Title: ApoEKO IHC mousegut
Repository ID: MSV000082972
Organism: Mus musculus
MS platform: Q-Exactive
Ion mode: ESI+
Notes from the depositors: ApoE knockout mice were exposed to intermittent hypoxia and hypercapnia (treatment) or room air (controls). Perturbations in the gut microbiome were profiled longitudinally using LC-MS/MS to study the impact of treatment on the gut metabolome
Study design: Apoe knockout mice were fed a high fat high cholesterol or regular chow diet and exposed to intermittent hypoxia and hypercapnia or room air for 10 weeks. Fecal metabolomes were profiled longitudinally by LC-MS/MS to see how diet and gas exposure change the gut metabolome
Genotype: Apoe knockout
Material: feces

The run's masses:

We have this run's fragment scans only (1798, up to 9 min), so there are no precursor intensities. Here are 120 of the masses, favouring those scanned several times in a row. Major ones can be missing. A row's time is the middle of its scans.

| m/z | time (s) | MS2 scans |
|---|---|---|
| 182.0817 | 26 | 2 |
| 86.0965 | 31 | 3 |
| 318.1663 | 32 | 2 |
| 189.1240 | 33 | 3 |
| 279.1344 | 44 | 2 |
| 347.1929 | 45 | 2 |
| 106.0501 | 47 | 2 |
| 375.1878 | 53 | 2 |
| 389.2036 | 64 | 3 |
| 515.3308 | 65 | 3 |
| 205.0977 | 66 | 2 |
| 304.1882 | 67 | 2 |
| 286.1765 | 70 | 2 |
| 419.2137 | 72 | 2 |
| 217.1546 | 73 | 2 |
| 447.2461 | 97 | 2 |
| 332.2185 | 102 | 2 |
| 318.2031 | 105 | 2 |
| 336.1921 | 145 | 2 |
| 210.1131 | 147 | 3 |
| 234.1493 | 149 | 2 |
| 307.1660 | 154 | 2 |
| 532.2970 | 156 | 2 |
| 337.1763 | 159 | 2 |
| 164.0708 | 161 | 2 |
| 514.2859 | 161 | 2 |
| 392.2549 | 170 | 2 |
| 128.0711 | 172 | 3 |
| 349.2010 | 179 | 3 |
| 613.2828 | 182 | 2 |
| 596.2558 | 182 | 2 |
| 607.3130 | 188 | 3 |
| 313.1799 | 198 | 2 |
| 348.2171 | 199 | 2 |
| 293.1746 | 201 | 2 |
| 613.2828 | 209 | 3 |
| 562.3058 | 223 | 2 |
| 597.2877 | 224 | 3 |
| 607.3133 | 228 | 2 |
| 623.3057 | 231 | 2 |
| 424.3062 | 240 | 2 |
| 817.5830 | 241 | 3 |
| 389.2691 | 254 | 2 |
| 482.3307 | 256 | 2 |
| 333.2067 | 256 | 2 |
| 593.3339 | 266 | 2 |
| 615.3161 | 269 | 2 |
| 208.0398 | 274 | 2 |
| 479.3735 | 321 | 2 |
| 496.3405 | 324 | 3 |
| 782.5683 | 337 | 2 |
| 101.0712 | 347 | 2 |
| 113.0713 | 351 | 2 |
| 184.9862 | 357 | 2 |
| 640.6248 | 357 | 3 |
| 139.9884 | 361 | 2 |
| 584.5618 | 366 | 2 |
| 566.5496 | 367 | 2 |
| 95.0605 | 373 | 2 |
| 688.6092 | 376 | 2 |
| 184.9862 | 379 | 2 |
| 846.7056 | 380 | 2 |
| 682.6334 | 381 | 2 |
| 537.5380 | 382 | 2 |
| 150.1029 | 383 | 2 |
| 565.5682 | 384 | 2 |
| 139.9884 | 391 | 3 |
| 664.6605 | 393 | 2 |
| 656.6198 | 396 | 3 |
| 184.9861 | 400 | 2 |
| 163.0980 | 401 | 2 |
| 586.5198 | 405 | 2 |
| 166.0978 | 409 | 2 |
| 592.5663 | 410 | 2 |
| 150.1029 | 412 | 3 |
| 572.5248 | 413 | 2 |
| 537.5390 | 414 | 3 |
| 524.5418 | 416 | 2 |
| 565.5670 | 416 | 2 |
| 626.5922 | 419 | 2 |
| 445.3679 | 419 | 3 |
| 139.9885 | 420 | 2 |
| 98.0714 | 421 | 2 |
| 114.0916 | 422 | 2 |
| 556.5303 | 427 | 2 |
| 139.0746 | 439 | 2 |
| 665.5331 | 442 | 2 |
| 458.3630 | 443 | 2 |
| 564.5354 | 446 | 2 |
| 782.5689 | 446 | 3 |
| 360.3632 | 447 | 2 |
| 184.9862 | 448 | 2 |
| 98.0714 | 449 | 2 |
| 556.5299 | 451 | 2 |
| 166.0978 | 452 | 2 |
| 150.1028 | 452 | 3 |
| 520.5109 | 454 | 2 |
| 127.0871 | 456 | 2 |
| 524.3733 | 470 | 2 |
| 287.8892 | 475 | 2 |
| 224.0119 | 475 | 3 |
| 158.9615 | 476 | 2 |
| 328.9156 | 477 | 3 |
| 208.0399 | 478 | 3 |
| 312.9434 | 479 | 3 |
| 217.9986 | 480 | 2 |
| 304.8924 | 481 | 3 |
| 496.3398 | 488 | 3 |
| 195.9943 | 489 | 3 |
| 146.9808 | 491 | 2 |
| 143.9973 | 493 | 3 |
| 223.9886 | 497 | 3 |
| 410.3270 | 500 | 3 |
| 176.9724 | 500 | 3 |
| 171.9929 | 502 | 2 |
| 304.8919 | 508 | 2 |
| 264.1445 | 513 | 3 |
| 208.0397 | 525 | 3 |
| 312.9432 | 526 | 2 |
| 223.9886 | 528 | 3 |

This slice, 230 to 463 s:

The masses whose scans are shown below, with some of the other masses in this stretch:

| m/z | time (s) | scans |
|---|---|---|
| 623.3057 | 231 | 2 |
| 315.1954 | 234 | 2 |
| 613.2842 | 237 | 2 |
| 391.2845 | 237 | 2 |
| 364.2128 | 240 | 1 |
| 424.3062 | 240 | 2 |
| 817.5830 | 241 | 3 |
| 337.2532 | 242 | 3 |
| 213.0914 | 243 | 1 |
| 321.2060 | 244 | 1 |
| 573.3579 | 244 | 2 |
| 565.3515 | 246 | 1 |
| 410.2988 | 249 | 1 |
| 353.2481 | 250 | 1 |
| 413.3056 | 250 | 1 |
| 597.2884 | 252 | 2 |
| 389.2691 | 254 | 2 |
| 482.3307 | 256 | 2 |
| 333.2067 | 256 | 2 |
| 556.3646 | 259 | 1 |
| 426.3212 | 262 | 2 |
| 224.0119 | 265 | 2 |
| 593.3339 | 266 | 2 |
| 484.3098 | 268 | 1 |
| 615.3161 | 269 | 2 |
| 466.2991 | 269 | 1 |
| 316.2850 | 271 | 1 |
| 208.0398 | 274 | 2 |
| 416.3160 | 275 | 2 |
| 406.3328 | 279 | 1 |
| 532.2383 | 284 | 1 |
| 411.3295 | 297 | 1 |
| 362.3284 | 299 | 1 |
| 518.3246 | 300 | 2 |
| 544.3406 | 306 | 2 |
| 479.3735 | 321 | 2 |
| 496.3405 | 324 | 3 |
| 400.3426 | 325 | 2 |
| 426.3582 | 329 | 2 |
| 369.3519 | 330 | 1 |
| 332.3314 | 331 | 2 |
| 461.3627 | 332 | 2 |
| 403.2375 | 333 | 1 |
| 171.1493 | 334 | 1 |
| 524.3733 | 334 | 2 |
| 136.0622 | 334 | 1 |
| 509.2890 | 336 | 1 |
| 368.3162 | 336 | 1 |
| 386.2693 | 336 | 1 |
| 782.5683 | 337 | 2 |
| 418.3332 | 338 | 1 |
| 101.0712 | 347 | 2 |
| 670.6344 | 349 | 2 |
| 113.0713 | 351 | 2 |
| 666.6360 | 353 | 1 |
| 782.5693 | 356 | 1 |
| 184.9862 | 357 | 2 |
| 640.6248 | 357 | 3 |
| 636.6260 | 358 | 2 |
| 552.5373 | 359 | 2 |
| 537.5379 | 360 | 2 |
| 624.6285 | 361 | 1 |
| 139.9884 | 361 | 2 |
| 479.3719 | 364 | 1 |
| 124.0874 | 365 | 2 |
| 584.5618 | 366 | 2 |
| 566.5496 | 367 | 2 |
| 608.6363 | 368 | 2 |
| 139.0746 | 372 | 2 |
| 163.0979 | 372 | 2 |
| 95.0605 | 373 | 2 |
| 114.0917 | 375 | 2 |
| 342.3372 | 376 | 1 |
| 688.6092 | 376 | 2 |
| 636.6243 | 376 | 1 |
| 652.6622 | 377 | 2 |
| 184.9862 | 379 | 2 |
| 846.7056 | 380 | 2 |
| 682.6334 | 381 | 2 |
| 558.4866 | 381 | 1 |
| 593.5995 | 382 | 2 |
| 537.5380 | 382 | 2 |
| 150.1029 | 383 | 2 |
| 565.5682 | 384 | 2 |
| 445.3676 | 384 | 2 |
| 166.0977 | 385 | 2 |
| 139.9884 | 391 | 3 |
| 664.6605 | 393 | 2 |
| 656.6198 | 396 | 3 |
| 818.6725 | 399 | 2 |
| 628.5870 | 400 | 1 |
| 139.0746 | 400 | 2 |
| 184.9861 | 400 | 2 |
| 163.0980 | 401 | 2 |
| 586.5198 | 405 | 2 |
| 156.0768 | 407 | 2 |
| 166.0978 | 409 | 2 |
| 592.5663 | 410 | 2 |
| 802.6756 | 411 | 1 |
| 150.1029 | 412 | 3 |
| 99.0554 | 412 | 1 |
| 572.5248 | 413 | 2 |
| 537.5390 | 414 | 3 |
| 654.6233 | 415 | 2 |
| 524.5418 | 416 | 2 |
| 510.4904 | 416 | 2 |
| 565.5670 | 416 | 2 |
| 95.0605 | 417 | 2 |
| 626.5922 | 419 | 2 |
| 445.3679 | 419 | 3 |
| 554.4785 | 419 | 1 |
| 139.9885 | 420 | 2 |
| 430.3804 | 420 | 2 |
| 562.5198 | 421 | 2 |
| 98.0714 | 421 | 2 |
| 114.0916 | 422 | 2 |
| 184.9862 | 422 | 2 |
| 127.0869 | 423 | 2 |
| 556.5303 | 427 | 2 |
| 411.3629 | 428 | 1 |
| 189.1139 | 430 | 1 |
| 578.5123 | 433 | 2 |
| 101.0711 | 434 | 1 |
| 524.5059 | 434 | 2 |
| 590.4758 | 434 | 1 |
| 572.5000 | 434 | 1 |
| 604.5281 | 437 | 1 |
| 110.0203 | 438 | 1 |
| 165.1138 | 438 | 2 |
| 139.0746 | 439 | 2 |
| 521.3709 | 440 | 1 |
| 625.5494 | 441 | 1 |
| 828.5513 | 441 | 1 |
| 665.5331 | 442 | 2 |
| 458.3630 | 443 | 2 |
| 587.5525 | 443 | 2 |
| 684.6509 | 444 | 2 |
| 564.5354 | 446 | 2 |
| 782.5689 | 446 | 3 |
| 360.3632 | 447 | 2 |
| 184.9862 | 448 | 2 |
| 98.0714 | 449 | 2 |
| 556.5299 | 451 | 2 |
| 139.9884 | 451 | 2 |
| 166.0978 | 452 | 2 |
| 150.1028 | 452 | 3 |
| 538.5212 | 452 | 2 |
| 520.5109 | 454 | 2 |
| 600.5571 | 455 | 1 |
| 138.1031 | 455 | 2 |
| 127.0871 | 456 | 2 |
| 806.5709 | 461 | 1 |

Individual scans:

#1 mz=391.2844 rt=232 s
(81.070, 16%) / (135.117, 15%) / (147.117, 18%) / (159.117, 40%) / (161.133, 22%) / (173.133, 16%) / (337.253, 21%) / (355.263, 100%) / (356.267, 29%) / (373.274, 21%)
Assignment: C24H39O4+; most likely C24H40O5 as [M+H-H2O]+. No structure assigned. (p = 0.94).
Assigned peaks:
  81.070 = C6H9+
  135.117 = C10H15+
  147.117 = C11H15+
  159.117 = C12H15+
  161.133 = C12H17+
  173.133 = C13H17+
  337.253 = C24H33O+
  355.263 = C24H35O2+
  373.274 = C24H37O3+
Candidates, with the chance of each:
  3alpha,12alpha-Dihydroxy-5beta-chol-8-en-24-oic Acid, CC(CCC(=O)O)C1CCC2C3=C(CC(O)C21C)C1(C)CCC(O)CC1CC3 as [M+H]+ 0.16
  cholic acid, CC(CCC(=O)O)C1CCC2C3C(O)CC4CC(O)CCC4(C)C3CC(O)C12C as [M+H-H2O]+ 0.10
  avicholic acid, CC(CCC(=O)O)C1C(O)CC2C3C(O)CC4CC(O)CCC4(C)C3CCC21C as [M+H-H2O]+ 0.03
  none of these 0.71

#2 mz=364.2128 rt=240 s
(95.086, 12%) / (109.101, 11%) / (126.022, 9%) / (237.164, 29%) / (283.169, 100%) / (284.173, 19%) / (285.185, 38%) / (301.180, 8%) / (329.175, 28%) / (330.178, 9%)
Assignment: Mass differences fit H2O + NH3 to 329.175. Formula candidates: C20H30NO5+ 0.80. Under C20H30NO5+: fragments: 329.175 C20H25O4+, 301.180 C19H25O3+, 285.185 C19H25O2+, 283.169 C19H23O2+, 237.164 C18H21+, 109.101 C8H13+, 95.086 C7H11+. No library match.

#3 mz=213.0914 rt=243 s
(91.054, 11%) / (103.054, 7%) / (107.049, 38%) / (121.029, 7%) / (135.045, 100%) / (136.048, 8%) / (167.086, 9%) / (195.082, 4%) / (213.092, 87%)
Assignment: Composition C14H13O2+; not identified further. (p = 1.00).
Assigned peaks:
  91.054 = C7H7+
  103.054 = C8H7+
  107.049 = C7H7O+
  121.029 = C7H5O2+
  135.045 = C8H7O2+
  167.086 = C13H11+
  195.082 = C14H11O+
  213.092 = C14H13O2+ precursor

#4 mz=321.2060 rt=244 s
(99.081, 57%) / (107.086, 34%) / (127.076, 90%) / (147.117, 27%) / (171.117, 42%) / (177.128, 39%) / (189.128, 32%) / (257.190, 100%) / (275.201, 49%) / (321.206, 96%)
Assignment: Composition C19H29O4+; not identified further. (p = 0.99).
Assigned peaks:
  99.081 = C6H11O+
  107.086 = C8H11+
  127.076 = C7H11O2+
  147.117 = C11H15+
  171.117 = C13H15+
  177.128 = C12H17O+
  189.128 = C13H17O+
  257.190 = C18H25O+
  275.201 = C18H27O2+
  321.206 = C19H29O4+ precursor

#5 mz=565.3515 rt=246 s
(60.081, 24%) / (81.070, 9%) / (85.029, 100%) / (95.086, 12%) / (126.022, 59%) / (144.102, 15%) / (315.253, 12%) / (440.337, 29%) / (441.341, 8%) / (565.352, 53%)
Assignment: C27H53N2O8S+; most likely C27H52N2O8S as [M+H]+. No structure assigned. (p = 0.94).
Assigned peaks:
  60.081 = C3H10N+
  81.070 = C6H9+
  85.029 = C4H5O2+
  95.086 = C7H11+
  126.022 = C2H8NO3S+
  144.102 = C7H14NO2+
  315.253 = C18H35O4+
  440.337 = C25H46NO5+
  565.352 = C27H53N2O8S+ precursor
Candidates for C27H52N2O8S [M+H]+, with the chance of each:
  C[N+](C)(C)CC(CC(=O)[O-])OC(=O)CCCCCCCCCCCCCCCCC(=O)NCCS(=O)(=O)O (in silico) 0.22
  none of these 0.78

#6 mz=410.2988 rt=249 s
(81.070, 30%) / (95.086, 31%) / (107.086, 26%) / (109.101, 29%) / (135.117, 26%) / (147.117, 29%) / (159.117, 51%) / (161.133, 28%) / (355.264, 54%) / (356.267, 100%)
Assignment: Mass differences fit 3 H2O to 356.267. By mass alone: 161.133 C12H17+, 159.117 C12H15+, 147.117 C11H15+, 135.117 C10H15+, 109.101 C8H13+, 107.086 C8H11+, 95.086 C7H11+, 81.070 C6H9+. Formula: undetermined. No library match.

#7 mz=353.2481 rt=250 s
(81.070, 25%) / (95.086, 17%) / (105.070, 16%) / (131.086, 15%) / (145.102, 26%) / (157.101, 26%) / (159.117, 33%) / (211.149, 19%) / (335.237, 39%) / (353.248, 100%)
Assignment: Composition C24H33O2+; not identified further. (p = 0.99). Class: Steroids and steroid derivatives. Possibly formed in the source.
Assigned peaks:
  81.070 = C6H9+
  95.086 = C7H11+
  105.070 = C8H9+
  131.086 = C10H11+
  145.102 = C11H13+
  157.101 = C12H13+
  159.117 = C12H15+
  211.149 = C16H19+
  335.237 = C24H31O+
  353.248 = C24H33O2+ precursor

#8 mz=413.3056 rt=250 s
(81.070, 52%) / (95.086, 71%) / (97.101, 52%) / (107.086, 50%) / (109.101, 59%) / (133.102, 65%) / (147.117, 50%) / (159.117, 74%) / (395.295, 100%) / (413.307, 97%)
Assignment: Composition C27H41O3+; not identified further. (p = 1.00).
Assigned peaks:
  81.070 = C6H9+
  95.086 = C7H11+
  97.101 = C7H13+
  107.086 = C8H11+
  109.101 = C8H13+
  133.102 = C10H13+
  147.117 = C11H15+
  159.117 = C12H15+
  395.295 = C27H39O2+
  413.307 = C27H41O3+ precursor

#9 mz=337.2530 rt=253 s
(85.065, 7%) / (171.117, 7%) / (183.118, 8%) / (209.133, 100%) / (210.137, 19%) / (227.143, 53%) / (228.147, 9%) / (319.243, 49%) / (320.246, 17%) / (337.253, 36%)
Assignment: Best ion formula, uncertain: C24H33O+. Possibly formed in the source. (p = 0.84).
Assigned peaks:
  85.065 = C5H9O+
  171.117 = C13H15+
  183.118 = C14H15+
  209.133 = C16H17+
  227.143 = C16H19O+
  319.243 = C24H31+
  337.253 = C24H33O+ precursor

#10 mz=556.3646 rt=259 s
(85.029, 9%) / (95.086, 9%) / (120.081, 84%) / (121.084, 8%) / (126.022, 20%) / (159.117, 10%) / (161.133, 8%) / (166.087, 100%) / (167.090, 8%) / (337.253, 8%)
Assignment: [M+H]+ of C33H49NO6: Phe-CA, CC(CCC(=O)NC(Cc1ccccc1)C(=O)O)C1CCC2C3C(O)CC4CC(O)CCC4(C)C3CC(O)C12C, or an isomer much like it. (p = 0.94). Class: Steroids and steroid derivatives.
Assigned peaks:
  85.029 = C4H5O2+
  95.086 = C7H11+
  120.081 = C8H10N+
  159.117 = C12H15+
  161.133 = C12H17+
  166.087 = C9H12NO2+
  337.253 = C24H33O+

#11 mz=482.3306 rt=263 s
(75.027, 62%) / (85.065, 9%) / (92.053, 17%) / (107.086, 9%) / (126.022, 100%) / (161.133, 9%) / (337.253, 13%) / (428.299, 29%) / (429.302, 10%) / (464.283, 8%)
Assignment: C27H48NO4S+; most likely C27H47NO4S as [M+H]+. No structure assigned. (p = 0.97). Class: Steroids and steroid derivatives.
Assigned peaks:
  75.027 = C3H7S+
  85.065 = C5H9O+
  92.053 = C3H10NS+
  107.086 = C8H11+
  126.022 = C2H8NO3S+
  161.133 = C12H17+
  337.253 = C24H33O+
  428.299 = C27H42NOS+
Candidates for C27H47NO4S [M+H]+, with the chance of each:
  CSCCNC(=O)CCC(C)C1CCC2C3C(O)CC4CC(O)CCC4(C)C3CC(O)C12C 0.47
  CSCCNC(=O)CCC(C)C1CCC2C3C(O)C(O)C4CC(O)CCC4(C)C3CCC12C 0.17
  none of these 0.36

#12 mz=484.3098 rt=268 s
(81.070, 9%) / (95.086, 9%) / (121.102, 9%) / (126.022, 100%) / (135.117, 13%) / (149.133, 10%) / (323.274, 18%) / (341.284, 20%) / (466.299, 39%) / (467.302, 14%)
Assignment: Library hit: Taurolithocholic acid; C26H45NO5S; [M+H]+; CC(CCC(=O)NCCS(=O)(=O)O)C1CCC2C3CCC4CC(O)CCC4(C)C3CCC12C. A positional isomer or stereoisomer could give the same spectrum.
Assigned peaks:
  81.070 = C6H9+
  95.086 = C7H11+
  121.102 = C9H13+
  126.022 = C2H8NO3S+
  135.117 = C10H15+
  149.133 = C11H17+
  323.274 = C24H35+
  341.284 = C24H37O+
  466.299 = C26H44NO4S+

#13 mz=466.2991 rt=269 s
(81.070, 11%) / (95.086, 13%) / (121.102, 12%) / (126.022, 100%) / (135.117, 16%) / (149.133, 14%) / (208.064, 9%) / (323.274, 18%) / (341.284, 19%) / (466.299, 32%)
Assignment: Comes out with scan 12, and the two masses fit one molecule, C26H45NO5S, as [M+H]+ there and [M+H-H2O]+ here. The ion is then C26H44NO4S+.
Assigned peaks:
  81.070 = C6H9+
  95.086 = C7H11+
  121.102 = C9H13+
  126.022 = C2H8NO3S+
  135.117 = C10H15+
  149.133 = C11H17+
  208.064 = C7H14NO4S+
  323.274 = C24H35+
  341.284 = C24H37O+
  466.299 = C26H44NO4S+ precursor

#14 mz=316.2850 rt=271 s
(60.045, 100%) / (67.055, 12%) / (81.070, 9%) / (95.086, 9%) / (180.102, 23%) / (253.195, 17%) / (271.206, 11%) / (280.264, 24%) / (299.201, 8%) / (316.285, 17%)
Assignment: C18H38NO3+; most likely C18H37NO3 as [M+H]+. No structure assigned. (p = 0.97).
Assigned peaks:
  60.045 = C2H6NO+
  67.055 = C5H7+
  81.070 = C6H9+
  95.086 = C7H11+
  280.264 = C18H34NO+
  316.285 = C18H38NO3+ precursor

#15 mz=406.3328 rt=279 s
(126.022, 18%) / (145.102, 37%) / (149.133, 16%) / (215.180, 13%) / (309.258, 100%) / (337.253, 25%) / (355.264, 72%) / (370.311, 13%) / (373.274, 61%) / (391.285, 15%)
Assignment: Best ion formula, uncertain: C25H44NO3+. Some main peaks are unassigned, so the spectrum may be mixed.

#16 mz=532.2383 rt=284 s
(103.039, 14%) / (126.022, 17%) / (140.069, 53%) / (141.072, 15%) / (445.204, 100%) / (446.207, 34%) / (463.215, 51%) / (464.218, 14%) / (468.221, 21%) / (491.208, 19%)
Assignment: By mass alone: 103.039 C4H7O3+. Formula: undetermined. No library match.

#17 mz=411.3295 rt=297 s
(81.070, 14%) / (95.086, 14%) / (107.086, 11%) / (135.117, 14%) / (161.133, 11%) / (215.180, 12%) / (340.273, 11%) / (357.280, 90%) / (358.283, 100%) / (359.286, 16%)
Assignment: By mass alone: 161.133 C12H17+, 135.117 C10H15+, 107.086 C8H11+, 95.086 C7H11+, 81.070 C6H9+. Formula: undetermined. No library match.

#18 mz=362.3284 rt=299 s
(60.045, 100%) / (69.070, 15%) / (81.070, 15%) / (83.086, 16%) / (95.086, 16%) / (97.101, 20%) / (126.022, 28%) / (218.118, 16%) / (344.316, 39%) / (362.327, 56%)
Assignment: C20H44NO4+; most likely C20H43NO4 as [M+H]+. No structure assigned. (p = 0.74).
Assigned peaks:
  60.045 = C2H6NO+
  69.070 = C5H9+
  81.070 = C6H9+
  83.086 = C6H11+
  95.086 = C7H11+
  97.101 = C7H13+
  344.316 = C20H42NO3+
  362.327 = C20H44NO4+ precursor

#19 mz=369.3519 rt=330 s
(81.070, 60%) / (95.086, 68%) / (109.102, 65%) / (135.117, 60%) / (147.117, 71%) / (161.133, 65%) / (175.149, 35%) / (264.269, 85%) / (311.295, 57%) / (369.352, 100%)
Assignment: Composition C27H45+; not identified further. (p = 1.00). Class: Steroids and steroid derivatives.
Assigned peaks:
  81.070 = C6H9+
  95.086 = C7H11+
  109.102 = C8H13+
  135.117 = C10H15+
  147.117 = C11H15+
  161.133 = C12H17+
  175.149 = C13H19+
  369.352 = C27H45+ precursor

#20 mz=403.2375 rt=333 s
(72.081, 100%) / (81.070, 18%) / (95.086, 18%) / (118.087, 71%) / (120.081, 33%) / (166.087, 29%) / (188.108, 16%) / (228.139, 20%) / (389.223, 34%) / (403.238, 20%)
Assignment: By mass alone: 120.081 C8H10N+, 118.087 C5H12NO2+, 95.086 C7H11+, 81.070 C6H9+, 72.081 C4H10N+. Often a marker: 120.081 (phenylalanine immonium); isomers are possible. Formula candidates: C18H35N4O4S+ 0.14; C26H31N2O2+ 0.11. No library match.

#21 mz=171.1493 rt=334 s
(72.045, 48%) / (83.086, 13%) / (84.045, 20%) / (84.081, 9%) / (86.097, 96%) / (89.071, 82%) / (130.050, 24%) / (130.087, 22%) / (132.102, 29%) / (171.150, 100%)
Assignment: C9H19N2O+; most likely C9H18N2O as [M+H]+. No structure assigned. (p = 0.87).
Assigned peaks:
  72.045 = C3H6NO+
  83.086 = C6H11+
  84.045 = C4H6NO+
  84.081 = C5H10N+
  86.097 = C5H12N+
  89.071 = C3H9N2O+
  171.150 = C9H19N2O+ precursor
Candidates for C9H18N2O [M+H]+, with the chance of each:
  3-Cyclohexyl-1,1-dimethylurea, CN(C)C(=O)NC1CCCCC1 0.44
  none of these 0.56

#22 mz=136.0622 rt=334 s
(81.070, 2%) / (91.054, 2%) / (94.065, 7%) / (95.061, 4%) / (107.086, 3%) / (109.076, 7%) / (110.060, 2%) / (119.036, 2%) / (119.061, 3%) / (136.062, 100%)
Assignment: Best ion formula, uncertain: C5H6N5+.

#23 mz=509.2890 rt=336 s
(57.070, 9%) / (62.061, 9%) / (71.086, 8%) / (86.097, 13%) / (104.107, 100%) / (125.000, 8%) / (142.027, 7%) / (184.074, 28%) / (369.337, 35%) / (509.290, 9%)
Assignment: By mass alone: 104.107 C5H14NO+, 86.097 C5H12N+, 71.086 C5H11+, 62.061 C2H8NO+, 57.070 C4H9+. Often a marker: 104.107 (choline); isomers are possible. Formula: undetermined. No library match.

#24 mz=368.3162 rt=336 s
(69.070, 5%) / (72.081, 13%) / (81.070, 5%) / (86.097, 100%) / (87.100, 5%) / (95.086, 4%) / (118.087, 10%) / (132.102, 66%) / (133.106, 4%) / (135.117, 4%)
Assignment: Tentatively the lipid FA 16:1 amide of leucine (C22H41NO3, [M+H]+). (p = 0.66).
Assigned peaks:
  69.070 = C5H9+
  72.081 = C4H10N+
  81.070 = C6H9+
  86.097 = C5H12N+
  95.086 = C7H11+
  118.087 = C5H12NO2+
  132.102 = C6H14NO2+
  135.117 = C10H15+

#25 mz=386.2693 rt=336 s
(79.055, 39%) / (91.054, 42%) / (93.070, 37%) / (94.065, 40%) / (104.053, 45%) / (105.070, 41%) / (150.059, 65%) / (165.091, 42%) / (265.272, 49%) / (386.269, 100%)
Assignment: Composition C24H36NO3+; not identified further. This scan alone may not settle the call. (p = 0.91).
Assigned peaks:
  79.055 = C6H7+
  91.054 = C7H7+
  93.070 = C7H9+
  94.065 = C6H8N+
  105.070 = C8H9+
  165.091 = C10H13O2+
  386.269 = C24H36NO3+ precursor

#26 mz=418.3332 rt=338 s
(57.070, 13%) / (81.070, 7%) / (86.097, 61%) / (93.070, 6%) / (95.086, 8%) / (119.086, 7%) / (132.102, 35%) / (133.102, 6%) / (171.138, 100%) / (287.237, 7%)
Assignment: Likely the lipid FA 20:4 amide of leucine (C26H43NO3, [M+H]+). (p = 0.71).
Assigned peaks:
  57.070 = C4H9+
  81.070 = C6H9+
  86.097 = C5H12N+
  93.070 = C7H9+
  95.086 = C7H11+
  119.086 = C9H11+
  132.102 = C6H14NO2+
  133.102 = C10H13+
  171.138 = C10H19O2+
  287.237 = C20H31O+

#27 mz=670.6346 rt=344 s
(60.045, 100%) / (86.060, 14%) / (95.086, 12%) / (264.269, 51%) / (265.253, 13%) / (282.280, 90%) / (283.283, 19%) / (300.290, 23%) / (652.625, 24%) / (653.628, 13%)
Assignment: Composition C41H84NO5+; not identified further. (p = 0.99).
Assigned peaks:
  60.045 = C2H6NO+
  86.060 = C4H8NO+
  95.086 = C7H11+
  264.269 = C18H34N+
  265.253 = C18H33O+
  282.280 = C18H36NO+
  300.290 = C18H38NO2+
  652.625 = C41H82NO4+

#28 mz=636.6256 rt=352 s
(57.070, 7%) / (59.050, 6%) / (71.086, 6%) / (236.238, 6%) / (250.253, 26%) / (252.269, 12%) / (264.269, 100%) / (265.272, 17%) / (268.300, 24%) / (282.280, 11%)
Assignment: By mass alone: 71.086 C5H11+, 59.050 C3H7O+, 57.070 C4H9+. Formula: undetermined. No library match.

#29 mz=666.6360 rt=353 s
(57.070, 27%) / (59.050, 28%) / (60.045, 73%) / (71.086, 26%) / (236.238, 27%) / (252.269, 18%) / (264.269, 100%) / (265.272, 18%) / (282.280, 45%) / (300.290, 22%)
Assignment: By mass alone: 71.086 C5H11+, 60.045 C2H6NO+, 59.050 C3H7O+, 57.070 C4H9+. Formula: undetermined. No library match.

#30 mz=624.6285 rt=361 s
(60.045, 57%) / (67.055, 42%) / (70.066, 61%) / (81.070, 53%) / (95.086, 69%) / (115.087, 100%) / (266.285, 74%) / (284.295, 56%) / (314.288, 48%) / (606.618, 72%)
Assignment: Composition C40H82NO3+; not identified further. (p = 0.96).
Assigned peaks:
  60.045 = C2H6NO+
  67.055 = C5H7+
  70.066 = C4H8N+
  81.070 = C6H9+
  95.086 = C7H11+
  266.285 = C18H36N+
  284.295 = C18H38NO+
  606.618 = C40H80NO2+

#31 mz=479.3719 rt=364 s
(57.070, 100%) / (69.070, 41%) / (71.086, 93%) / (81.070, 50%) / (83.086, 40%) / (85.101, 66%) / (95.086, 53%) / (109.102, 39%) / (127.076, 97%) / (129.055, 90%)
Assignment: Best ion formula, uncertain: C29H51O5+. This ion alone may not settle the call. (p = 0.70).
Assigned peaks:
  57.070 = C4H9+
  69.070 = C5H9+
  71.086 = C5H11+
  81.070 = C6H9+
  83.086 = C6H11+
  85.101 = C6H13+
  95.086 = C7H11+
  109.102 = C8H13+
  127.076 = C7H11O2+
  129.055 = C6H9O3+

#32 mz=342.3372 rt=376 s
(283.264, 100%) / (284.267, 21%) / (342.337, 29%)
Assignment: Tentatively hexadecanoylcholine, CCCCCCCCCCCCCCCC(=O)OCC[N+](C)(C)C or a related isomer (C21H44NO2, [M]+). (p = 0.67). Class: Organonitrogen compounds.
Assigned peaks:
  283.264 = C18H35O2+
  342.337 = C21H44NO2+ precursor

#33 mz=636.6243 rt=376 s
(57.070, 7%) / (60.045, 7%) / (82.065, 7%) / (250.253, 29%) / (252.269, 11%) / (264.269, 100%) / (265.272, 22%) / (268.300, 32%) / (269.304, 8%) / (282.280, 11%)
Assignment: By mass alone: 82.065 C5H8N+, 60.045 C2H6NO+, 57.070 C4H9+. Formula: undetermined. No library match.

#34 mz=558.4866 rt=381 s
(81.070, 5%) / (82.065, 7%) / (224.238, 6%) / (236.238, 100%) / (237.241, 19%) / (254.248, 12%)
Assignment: Tentatively the lipid Cer 36:5;O2 (C36H63NO3, [M+H]+). (p = 0.57).
Assigned peaks:
  81.070 = C6H9+
  82.065 = C5H8N+
  224.238 = C15H30N+
  236.238 = C16H30N+
  254.248 = C16H32NO+

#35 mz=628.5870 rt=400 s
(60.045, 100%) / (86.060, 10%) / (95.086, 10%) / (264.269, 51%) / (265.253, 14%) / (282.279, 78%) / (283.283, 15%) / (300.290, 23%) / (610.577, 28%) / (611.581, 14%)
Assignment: Composition C38H78NO5+; not identified further. (p = 1.00).
Assigned peaks:
  60.045 = C2H6NO+
  86.060 = C4H8NO+
  95.086 = C7H11+
  264.269 = C18H34N+
  265.253 = C18H33O+
  282.279 = C18H36NO+
  300.290 = C18H38NO2+
  610.577 = C38H76NO4+

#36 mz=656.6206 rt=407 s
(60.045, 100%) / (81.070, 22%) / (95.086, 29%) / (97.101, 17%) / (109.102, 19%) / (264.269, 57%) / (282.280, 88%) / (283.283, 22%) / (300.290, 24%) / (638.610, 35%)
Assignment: Composition C40H82NO5+; not identified further. (p = 1.00). Class: Sphingolipids.
Assigned peaks:
  60.045 = C2H6NO+
  81.070 = C6H9+
  95.086 = C7H11+
  97.101 = C7H13+
  109.102 = C8H13+
  264.269 = C18H34N+
  282.280 = C18H36NO+
  300.290 = C18H38NO2+
  638.610 = C40H80NO4+

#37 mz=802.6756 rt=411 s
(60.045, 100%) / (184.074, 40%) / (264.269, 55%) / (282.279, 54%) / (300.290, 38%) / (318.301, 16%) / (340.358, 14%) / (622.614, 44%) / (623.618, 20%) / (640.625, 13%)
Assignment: Mass differences fit C6H10O5 to 640.625, C6H12O6 to 622.614. By mass alone: 60.045 C2H6NO+. Formula: undetermined. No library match.

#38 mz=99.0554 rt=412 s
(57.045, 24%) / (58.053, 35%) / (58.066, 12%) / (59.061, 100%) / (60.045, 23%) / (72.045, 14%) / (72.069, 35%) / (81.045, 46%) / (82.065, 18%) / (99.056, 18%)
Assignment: C4H7N2O+; most likely C4H6N2O as [M+H]+. No structure assigned. (p = 0.73).
Assigned peaks:
  57.045 = C2H5N2+
  60.045 = C2H6NO+
  72.045 = C3H6NO+
  81.045 = C4H5N2+
  99.056 = C4H7N2O+ precursor

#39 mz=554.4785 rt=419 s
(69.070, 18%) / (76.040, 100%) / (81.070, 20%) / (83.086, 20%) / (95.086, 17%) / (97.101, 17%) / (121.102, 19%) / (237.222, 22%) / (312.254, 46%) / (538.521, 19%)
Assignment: Composition C33H64NO5+; not identified further. (p = 1.00).
Assigned peaks:
  69.070 = C5H9+
  76.040 = C2H6NO2+
  81.070 = C6H9+
  83.086 = C6H11+
  95.086 = C7H11+
  97.101 = C7H13+
  121.102 = C9H13+
  237.222 = C16H29O+
  312.254 = C18H34NO3+

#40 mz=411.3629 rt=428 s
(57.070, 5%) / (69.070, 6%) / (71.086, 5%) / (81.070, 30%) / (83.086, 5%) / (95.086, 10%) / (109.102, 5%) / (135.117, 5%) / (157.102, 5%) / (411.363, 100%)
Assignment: C29H47O+; most likely C29H46O as [M+H]+. No structure assigned. (p = 0.85). Class: Steroids and steroid derivatives.
Assigned peaks:
  57.070 = C4H9+
  69.070 = C5H9+
  71.086 = C5H11+
  81.070 = C6H9+
  83.086 = C6H11+
  95.086 = C7H11+
  109.102 = C8H13+
  135.117 = C10H15+
  157.102 = C12H13+
  411.363 = C29H47O+ precursor
Candidates for C29H46O [M+H]+, with the chance of each:
  Stigmasta-3,5-dien-7-one, CCC(CCC(C)C1CCC2C3C(=O)C=C4C=CCCC4(C)C3CCC12C)C(C)C 0.45
  CCC(CCC(C)C1CCC2C3CC=C4CC(=O)C=CC4(C)C3CCC12C)C(C)C 0.14
  CCC(CCC(C)C1CCC2C3CC(=O)C4=CC=CCC4(C)C3CCC12C)C(C)C 0.05
  5DFB5B8A-B23B-476A-A16D-E3081D5A7195, CCC(CCC(C)C1CCC2C3CCC4=CC=CC(=O)C4(C)C3CCC12C)C(C)C 0.03
  none of these 0.33

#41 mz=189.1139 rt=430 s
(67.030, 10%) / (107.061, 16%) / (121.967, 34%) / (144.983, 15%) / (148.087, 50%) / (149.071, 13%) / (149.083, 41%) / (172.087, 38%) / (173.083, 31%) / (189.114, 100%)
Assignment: Best ion formula, uncertain: C10H13N4+. This ion alone may not settle the call. (p = 0.84).
Assigned peaks:
  67.030 = C3H3N2+
  107.061 = C6H7N2+
  148.087 = C8H10N3+
  149.083 = C7H9N4+
  172.087 = C10H10N3+
  173.083 = C9H9N4+
  189.114 = C10H13N4+ precursor

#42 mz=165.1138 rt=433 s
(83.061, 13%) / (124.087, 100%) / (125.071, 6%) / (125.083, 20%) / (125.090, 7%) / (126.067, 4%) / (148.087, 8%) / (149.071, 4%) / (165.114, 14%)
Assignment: Composition C8H13N4+; not identified further. (p = 1.00).
Assigned peaks:
  83.061 = C4H7N2+
  124.087 = C6H10N3+
  125.083 = C5H9N4+
  148.087 = C8H10N3+
  165.114 = C8H13N4+ precursor

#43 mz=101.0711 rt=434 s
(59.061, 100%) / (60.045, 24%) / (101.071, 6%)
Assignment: C4H9N2O+; most likely C4H8N2O as [M+H]+. No structure assigned. (p = 0.82). Class: Carboxylic acids and derivatives.
Assigned peaks:
  59.061 = C2H7N2+
  60.045 = C2H6NO+
  101.071 = C4H9N2O+ precursor
Candidates for C4H8N2O [M+H]+, with the chance of each:
  N-(1-aminoethylidene)acetamide, CC(=O)N=C(C)N 0.10
  N-(methyliminomethyl)acetamide, CN=CNC(C)=O 0.05
  none of these 0.85

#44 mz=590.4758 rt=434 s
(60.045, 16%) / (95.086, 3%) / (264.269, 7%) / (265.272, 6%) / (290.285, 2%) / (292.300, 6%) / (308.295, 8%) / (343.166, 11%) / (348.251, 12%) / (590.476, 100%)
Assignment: C34H65NNaO5+; most likely C34H65NO5 as [M+Na]+. No structure assigned. (p = 0.92). Class: Carboxylic acids and derivatives. This ion alone may not settle the call.
Assigned peaks:
  60.045 = C2H6NO+
  95.086 = C7H11+
  264.269 = C18H34N+
  290.285 = C20H36N+
  292.300 = C20H38N+
  308.295 = C20H38NO+
  348.251 = C19H35NNaO3+
  590.476 = C34H65NNaO5+ precursor

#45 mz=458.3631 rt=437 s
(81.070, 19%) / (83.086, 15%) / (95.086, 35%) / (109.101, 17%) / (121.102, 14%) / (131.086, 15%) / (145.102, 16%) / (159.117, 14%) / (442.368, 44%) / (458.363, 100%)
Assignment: Composition C29H48NO3+; not identified further. (p = 0.96).
Assigned peaks:
  81.070 = C6H9+
  83.086 = C6H11+
  95.086 = C7H11+
  109.101 = C8H13+
  121.102 = C9H13+
  131.086 = C10H11+
  145.102 = C11H13+
  159.117 = C12H15+
  458.363 = C29H48NO3+ precursor

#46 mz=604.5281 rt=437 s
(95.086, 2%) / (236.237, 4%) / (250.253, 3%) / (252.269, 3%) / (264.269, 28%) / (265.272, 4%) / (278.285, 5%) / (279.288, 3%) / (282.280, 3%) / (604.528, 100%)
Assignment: Tentatively the lipid Cer 36:1;O3 (C36H71NO4, [M+Na]+). This ion alone may not settle the call. (p = 0.58).
Assigned peaks:
  95.086 = C7H11+
  236.237 = C16H30N+
  250.253 = C17H32N+
  252.269 = C17H34N+
  264.269 = C18H34N+
  278.285 = C19H36N+
  282.280 = C18H36NO+
  604.528 = C36H71NNaO4+ precursor

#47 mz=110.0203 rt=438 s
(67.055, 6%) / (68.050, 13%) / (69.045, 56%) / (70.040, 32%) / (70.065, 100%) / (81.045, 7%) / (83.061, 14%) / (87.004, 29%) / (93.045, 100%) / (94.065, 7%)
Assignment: Formula: undetermined. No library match.

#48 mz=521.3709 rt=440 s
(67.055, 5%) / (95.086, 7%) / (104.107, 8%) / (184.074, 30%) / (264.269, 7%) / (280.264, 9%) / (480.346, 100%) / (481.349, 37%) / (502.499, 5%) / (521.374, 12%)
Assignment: By mass alone: 104.107 C5H14NO+, 95.086 C7H11+, 67.055 C5H7+. Formula: undetermined. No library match.

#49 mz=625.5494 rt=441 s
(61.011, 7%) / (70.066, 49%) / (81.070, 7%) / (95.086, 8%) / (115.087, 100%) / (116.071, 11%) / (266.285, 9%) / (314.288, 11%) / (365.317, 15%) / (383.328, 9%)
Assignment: C37H73N2O5+; most likely C37H72N2O5 as [M+H]+. No structure assigned. (p = 0.96).
Assigned peaks:
  70.066 = C4H8N+
  81.070 = C6H9+
  95.086 = C7H11+
  115.087 = C5H11N2O+
  116.071 = C5H10NO2+
  266.285 = C18H36N+
  365.317 = C22H41N2O2+
  383.328 = C22H43N2O3+
Candidates for C37H72N2O5 [M+H]+, with the chance of each:
  Ornithine-containing lipid, CC(C)CCCCCCCCCCCC(=O)OC(CCCCCCCCCCCC(C)C)CC(=O)NC(CCCN)C(=O)O 0.15
  CCCCCCCCCCCCCCC(CC(=O)NC(CCCN)C(=O)O)OC(=O)CCCCCCCCCCCC(C)C (in silico) 0.06
  CCCCCCCCCCCCCCC(=O)OC(CCCCCCCCCCCCCC)CC(=O)NC(CCCN)C(=O)O (in silico) 0.03
  none of these 0.76

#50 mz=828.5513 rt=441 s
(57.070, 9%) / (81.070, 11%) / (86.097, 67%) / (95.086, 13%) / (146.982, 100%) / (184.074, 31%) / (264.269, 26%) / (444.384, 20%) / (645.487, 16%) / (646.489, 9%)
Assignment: C46H80NNaO8P+; most likely C46H80NO8P as [M+Na]+. No structure assigned. (p = 0.81).
Assigned peaks:
  57.070 = C4H9+
  81.070 = C6H9+
  86.097 = C5H12N+
  95.086 = C7H11+
  146.982 = C2H5NaO4P+
  264.269 = C18H34N+
  444.384 = C29H50NO2+

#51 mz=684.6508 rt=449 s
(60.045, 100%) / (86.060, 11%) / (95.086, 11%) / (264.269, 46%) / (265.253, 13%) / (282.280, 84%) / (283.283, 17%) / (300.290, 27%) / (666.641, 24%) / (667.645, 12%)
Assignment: C42H86NO5+; most likely C42H85NO5 as [M+H]+. No structure assigned. (p = 0.99).
Assigned peaks:
  60.045 = C2H6NO+
  86.060 = C4H8NO+
  95.086 = C7H11+
  264.269 = C18H34N+
  265.253 = C18H33O+
  282.280 = C18H36NO+
  300.290 = C18H38NO2+
  666.641 = C42H84NO4+

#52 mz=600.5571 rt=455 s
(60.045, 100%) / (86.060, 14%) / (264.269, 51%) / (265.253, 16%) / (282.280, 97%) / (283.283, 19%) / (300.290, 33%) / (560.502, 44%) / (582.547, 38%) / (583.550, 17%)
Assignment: Composition C36H74NO5+; not identified further. (p = 1.00).
Assigned peaks:
  60.045 = C2H6NO+
  86.060 = C4H8NO+
  264.269 = C18H34N+
  265.253 = C18H33O+
  282.280 = C18H36NO+
  300.290 = C18H38NO2+
  582.547 = C36H72NO4+

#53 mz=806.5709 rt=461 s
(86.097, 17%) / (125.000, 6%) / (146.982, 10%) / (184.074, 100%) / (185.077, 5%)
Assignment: [M+H]+ of PC 38:6, C46H80NO8P. (p = 0.97).
Assigned peaks:
  86.097 = C5H12N+
  125.000 = C2H6O4P+
  184.074 = C5H15NO4P+

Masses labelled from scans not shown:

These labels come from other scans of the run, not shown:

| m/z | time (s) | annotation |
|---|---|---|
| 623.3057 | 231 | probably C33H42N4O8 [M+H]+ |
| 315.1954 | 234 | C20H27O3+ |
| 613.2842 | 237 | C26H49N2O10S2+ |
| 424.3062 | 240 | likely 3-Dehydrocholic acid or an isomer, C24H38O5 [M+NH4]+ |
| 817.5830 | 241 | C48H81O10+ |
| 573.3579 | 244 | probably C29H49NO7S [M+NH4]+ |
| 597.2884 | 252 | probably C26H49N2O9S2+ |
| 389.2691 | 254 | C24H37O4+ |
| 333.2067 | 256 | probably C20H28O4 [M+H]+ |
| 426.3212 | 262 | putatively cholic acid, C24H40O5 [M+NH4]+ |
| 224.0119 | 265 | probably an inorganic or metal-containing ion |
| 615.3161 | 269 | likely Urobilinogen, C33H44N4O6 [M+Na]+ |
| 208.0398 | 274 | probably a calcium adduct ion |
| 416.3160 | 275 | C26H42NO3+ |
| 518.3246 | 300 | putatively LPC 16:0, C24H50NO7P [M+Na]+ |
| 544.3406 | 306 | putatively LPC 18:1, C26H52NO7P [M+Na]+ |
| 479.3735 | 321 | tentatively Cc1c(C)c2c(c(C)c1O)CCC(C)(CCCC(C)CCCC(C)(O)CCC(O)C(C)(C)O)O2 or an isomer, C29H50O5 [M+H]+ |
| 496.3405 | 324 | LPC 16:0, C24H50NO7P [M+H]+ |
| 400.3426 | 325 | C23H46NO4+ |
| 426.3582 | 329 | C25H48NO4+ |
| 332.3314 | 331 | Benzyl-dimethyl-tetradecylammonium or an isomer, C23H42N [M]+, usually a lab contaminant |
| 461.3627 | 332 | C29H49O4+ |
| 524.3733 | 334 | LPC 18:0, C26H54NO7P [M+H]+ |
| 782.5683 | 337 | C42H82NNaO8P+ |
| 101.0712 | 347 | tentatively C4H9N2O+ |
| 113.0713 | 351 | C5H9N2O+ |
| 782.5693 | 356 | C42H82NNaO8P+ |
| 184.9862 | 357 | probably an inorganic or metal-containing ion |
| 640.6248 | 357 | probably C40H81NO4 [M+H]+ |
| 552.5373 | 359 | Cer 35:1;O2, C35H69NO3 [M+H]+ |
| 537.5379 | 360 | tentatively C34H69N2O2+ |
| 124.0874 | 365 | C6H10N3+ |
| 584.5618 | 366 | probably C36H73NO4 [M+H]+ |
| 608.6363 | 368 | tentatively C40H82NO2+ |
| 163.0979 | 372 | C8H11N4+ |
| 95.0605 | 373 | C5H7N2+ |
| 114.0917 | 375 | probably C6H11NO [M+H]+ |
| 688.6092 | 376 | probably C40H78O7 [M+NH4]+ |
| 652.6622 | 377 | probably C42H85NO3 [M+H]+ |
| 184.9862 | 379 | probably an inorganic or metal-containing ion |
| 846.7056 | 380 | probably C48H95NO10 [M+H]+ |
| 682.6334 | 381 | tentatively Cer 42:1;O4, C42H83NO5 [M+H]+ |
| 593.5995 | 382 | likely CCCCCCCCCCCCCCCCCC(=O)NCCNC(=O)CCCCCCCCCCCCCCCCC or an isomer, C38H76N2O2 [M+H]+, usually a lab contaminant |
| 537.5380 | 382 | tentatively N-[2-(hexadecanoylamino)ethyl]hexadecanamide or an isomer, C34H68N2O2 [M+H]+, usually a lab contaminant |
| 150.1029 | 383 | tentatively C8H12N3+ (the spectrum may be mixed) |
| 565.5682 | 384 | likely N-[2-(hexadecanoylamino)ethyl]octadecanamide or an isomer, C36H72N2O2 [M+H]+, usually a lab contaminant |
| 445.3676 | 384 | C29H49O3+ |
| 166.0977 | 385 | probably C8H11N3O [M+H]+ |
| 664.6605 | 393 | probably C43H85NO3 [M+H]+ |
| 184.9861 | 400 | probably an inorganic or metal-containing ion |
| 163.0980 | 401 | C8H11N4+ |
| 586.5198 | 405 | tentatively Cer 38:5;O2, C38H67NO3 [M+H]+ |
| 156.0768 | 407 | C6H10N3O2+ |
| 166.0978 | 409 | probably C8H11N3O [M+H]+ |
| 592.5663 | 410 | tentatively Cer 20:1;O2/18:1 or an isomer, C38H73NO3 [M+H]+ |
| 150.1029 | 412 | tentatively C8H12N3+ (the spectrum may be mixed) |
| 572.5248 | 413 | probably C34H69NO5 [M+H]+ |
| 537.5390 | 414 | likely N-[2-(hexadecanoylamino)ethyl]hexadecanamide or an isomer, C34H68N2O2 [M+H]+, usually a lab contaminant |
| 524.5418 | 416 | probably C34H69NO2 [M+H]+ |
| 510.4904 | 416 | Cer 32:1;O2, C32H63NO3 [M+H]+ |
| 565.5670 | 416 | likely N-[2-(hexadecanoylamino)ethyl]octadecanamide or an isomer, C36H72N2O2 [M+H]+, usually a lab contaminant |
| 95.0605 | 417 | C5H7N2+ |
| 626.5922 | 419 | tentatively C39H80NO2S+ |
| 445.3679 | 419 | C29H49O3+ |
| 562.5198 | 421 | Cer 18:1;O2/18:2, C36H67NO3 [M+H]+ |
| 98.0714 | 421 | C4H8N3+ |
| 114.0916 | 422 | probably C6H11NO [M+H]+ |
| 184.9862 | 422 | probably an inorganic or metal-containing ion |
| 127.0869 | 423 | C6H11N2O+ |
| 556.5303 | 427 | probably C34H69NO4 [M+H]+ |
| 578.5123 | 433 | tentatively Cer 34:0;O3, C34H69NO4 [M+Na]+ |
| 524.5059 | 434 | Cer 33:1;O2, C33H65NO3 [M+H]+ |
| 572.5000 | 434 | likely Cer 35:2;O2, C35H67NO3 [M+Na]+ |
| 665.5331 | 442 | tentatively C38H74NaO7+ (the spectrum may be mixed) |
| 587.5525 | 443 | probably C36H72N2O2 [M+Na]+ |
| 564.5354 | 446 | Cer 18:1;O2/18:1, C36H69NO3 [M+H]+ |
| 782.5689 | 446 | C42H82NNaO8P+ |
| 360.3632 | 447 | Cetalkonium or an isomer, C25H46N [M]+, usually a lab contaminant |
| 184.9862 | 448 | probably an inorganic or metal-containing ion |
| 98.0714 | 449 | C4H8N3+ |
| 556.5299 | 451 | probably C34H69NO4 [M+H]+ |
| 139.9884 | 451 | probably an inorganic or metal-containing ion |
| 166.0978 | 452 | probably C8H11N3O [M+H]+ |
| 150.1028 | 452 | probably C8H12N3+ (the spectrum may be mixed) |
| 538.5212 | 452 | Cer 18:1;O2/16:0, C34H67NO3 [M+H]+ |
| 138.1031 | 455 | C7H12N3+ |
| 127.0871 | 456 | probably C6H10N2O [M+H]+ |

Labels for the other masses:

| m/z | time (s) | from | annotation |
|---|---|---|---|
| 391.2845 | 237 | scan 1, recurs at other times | probably C24H40O5 [M+H-H2O]+ (perhaps background, or a peak's tail) |
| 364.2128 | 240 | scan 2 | unknown |
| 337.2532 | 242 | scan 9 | tentatively C24H33O+ |
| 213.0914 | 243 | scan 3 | C14H13O2+ |
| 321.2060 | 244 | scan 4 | C19H29O4+ |
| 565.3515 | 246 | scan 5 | probably C27H52N2O8S [M+H]+ |
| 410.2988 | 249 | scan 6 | unknown |
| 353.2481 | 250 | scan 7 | C24H33O2+ |
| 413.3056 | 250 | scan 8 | C27H41O3+ |
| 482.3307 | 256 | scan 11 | probably C27H47NO4S [M+H]+ |
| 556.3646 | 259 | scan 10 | Phe-CA or an isomer, C33H49NO6 [M+H]+ |
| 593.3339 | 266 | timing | probably [M+H]+ of the molecule that gives 615.3161 (likely Urobilinogen) |
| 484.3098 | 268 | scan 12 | putatively Taurolithocholic acid, C26H45NO5S [M+H]+ |
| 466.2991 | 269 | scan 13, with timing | probably [M+H-H2O]+ of the molecule that gives 484.3098 (putatively Taurolithocholic acid) |
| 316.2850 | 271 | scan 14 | probably C18H37NO3 [M+H]+ |
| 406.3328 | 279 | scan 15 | tentatively C25H44NO3+ (the spectrum may be mixed) |
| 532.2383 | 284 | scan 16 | unknown |
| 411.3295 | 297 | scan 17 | unknown |
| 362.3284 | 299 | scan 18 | probably C20H43NO4 [M+H]+ |
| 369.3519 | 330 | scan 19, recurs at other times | C27H45+ (perhaps background, or a peak's tail) |
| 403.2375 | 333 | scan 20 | unknown |
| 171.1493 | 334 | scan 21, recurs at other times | probably C9H18N2O [M+H]+ (perhaps background, or a peak's tail) |
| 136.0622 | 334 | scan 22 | tentatively C5H6N5+ |
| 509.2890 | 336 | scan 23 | unknown |
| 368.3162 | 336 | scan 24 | tentatively FA 16:1 amide of leucine, C22H41NO3 [M+H]+ |
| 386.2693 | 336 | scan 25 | probably C24H36NO3+ |
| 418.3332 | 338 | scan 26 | likely FA 20:4 amide of leucine, C26H43NO3 [M+H]+ |
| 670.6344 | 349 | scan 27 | C41H84NO5+ |
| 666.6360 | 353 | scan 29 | unknown |
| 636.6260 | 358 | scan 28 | unknown |
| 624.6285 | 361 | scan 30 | C40H82NO3+ |
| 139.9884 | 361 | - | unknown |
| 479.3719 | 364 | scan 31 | tentatively C29H51O5+ |
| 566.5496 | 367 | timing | probably [M+H-H2O]+ of the molecule that gives 584.5618 (C36H73NO4) |
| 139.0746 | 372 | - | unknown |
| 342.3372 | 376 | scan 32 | tentatively hexadecanoylcholine or an isomer, C21H44NO2 [M]+ |
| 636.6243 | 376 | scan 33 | unknown |
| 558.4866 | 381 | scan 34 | tentatively Cer 36:5;O2, C36H63NO3 [M+H]+ |
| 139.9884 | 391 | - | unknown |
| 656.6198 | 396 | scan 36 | C40H82NO5+ |
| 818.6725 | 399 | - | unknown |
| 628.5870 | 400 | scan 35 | C38H78NO5+ |
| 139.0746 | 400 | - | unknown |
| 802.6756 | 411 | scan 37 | unknown |
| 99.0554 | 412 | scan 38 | probably C4H6N2O [M+H]+ |
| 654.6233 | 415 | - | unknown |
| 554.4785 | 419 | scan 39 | C33H64NO5+ |
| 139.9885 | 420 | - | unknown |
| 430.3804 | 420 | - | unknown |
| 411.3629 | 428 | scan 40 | probably C29H46O [M+H]+ |
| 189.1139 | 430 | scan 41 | tentatively C10H13N4+ |
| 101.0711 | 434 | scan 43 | probably C4H8N2O [M+H]+ |
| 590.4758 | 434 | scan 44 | probably C34H65NO5 [M+Na]+ |
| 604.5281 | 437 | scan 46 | tentatively Cer 36:1;O3, C36H71NO4 [M+Na]+ |
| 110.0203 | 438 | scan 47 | unknown |
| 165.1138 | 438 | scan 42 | C8H13N4+ |
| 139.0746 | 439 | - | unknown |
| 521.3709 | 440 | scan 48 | unknown |
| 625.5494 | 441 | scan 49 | probably C37H72N2O5 [M+H]+ |
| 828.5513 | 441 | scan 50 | probably C46H80NO8P [M+Na]+ |
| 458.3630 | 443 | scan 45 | C29H48NO3+ |
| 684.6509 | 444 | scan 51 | probably C42H85NO5 [M+H]+ |
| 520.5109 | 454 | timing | probably [M+H-H2O]+ of the molecule that gives 538.5212 (Cer 18:1;O2/16:0) |
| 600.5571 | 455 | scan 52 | C36H74NO5+ |
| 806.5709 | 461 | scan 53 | PC 38:6, C46H80NO8P [M+H]+ |

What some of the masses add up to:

- At 268 s, 2 masses probably come from one molecule, putatively Taurolithocholic acid (C26H45NO5S): 484.3098 [M+H]+ and 466.2991 [M+H-H2O]+.
- At 269 s, 2 masses probably come from one molecule, likely Urobilinogen (C33H44N4O6): 615.3161 [M+Na]+ and 593.3339 [M+H]+.
- At 366 s, 2 masses probably come from one molecule, C36H73NO4: 584.5618 [M+H]+ and 566.5496 [M+H-H2O]+.
- At 452 s, 2 masses probably come from one molecule, Cer 18:1;O2/16:0 (C34H67NO3): 538.5212 [M+H]+ and 520.5109 [M+H-H2O]+.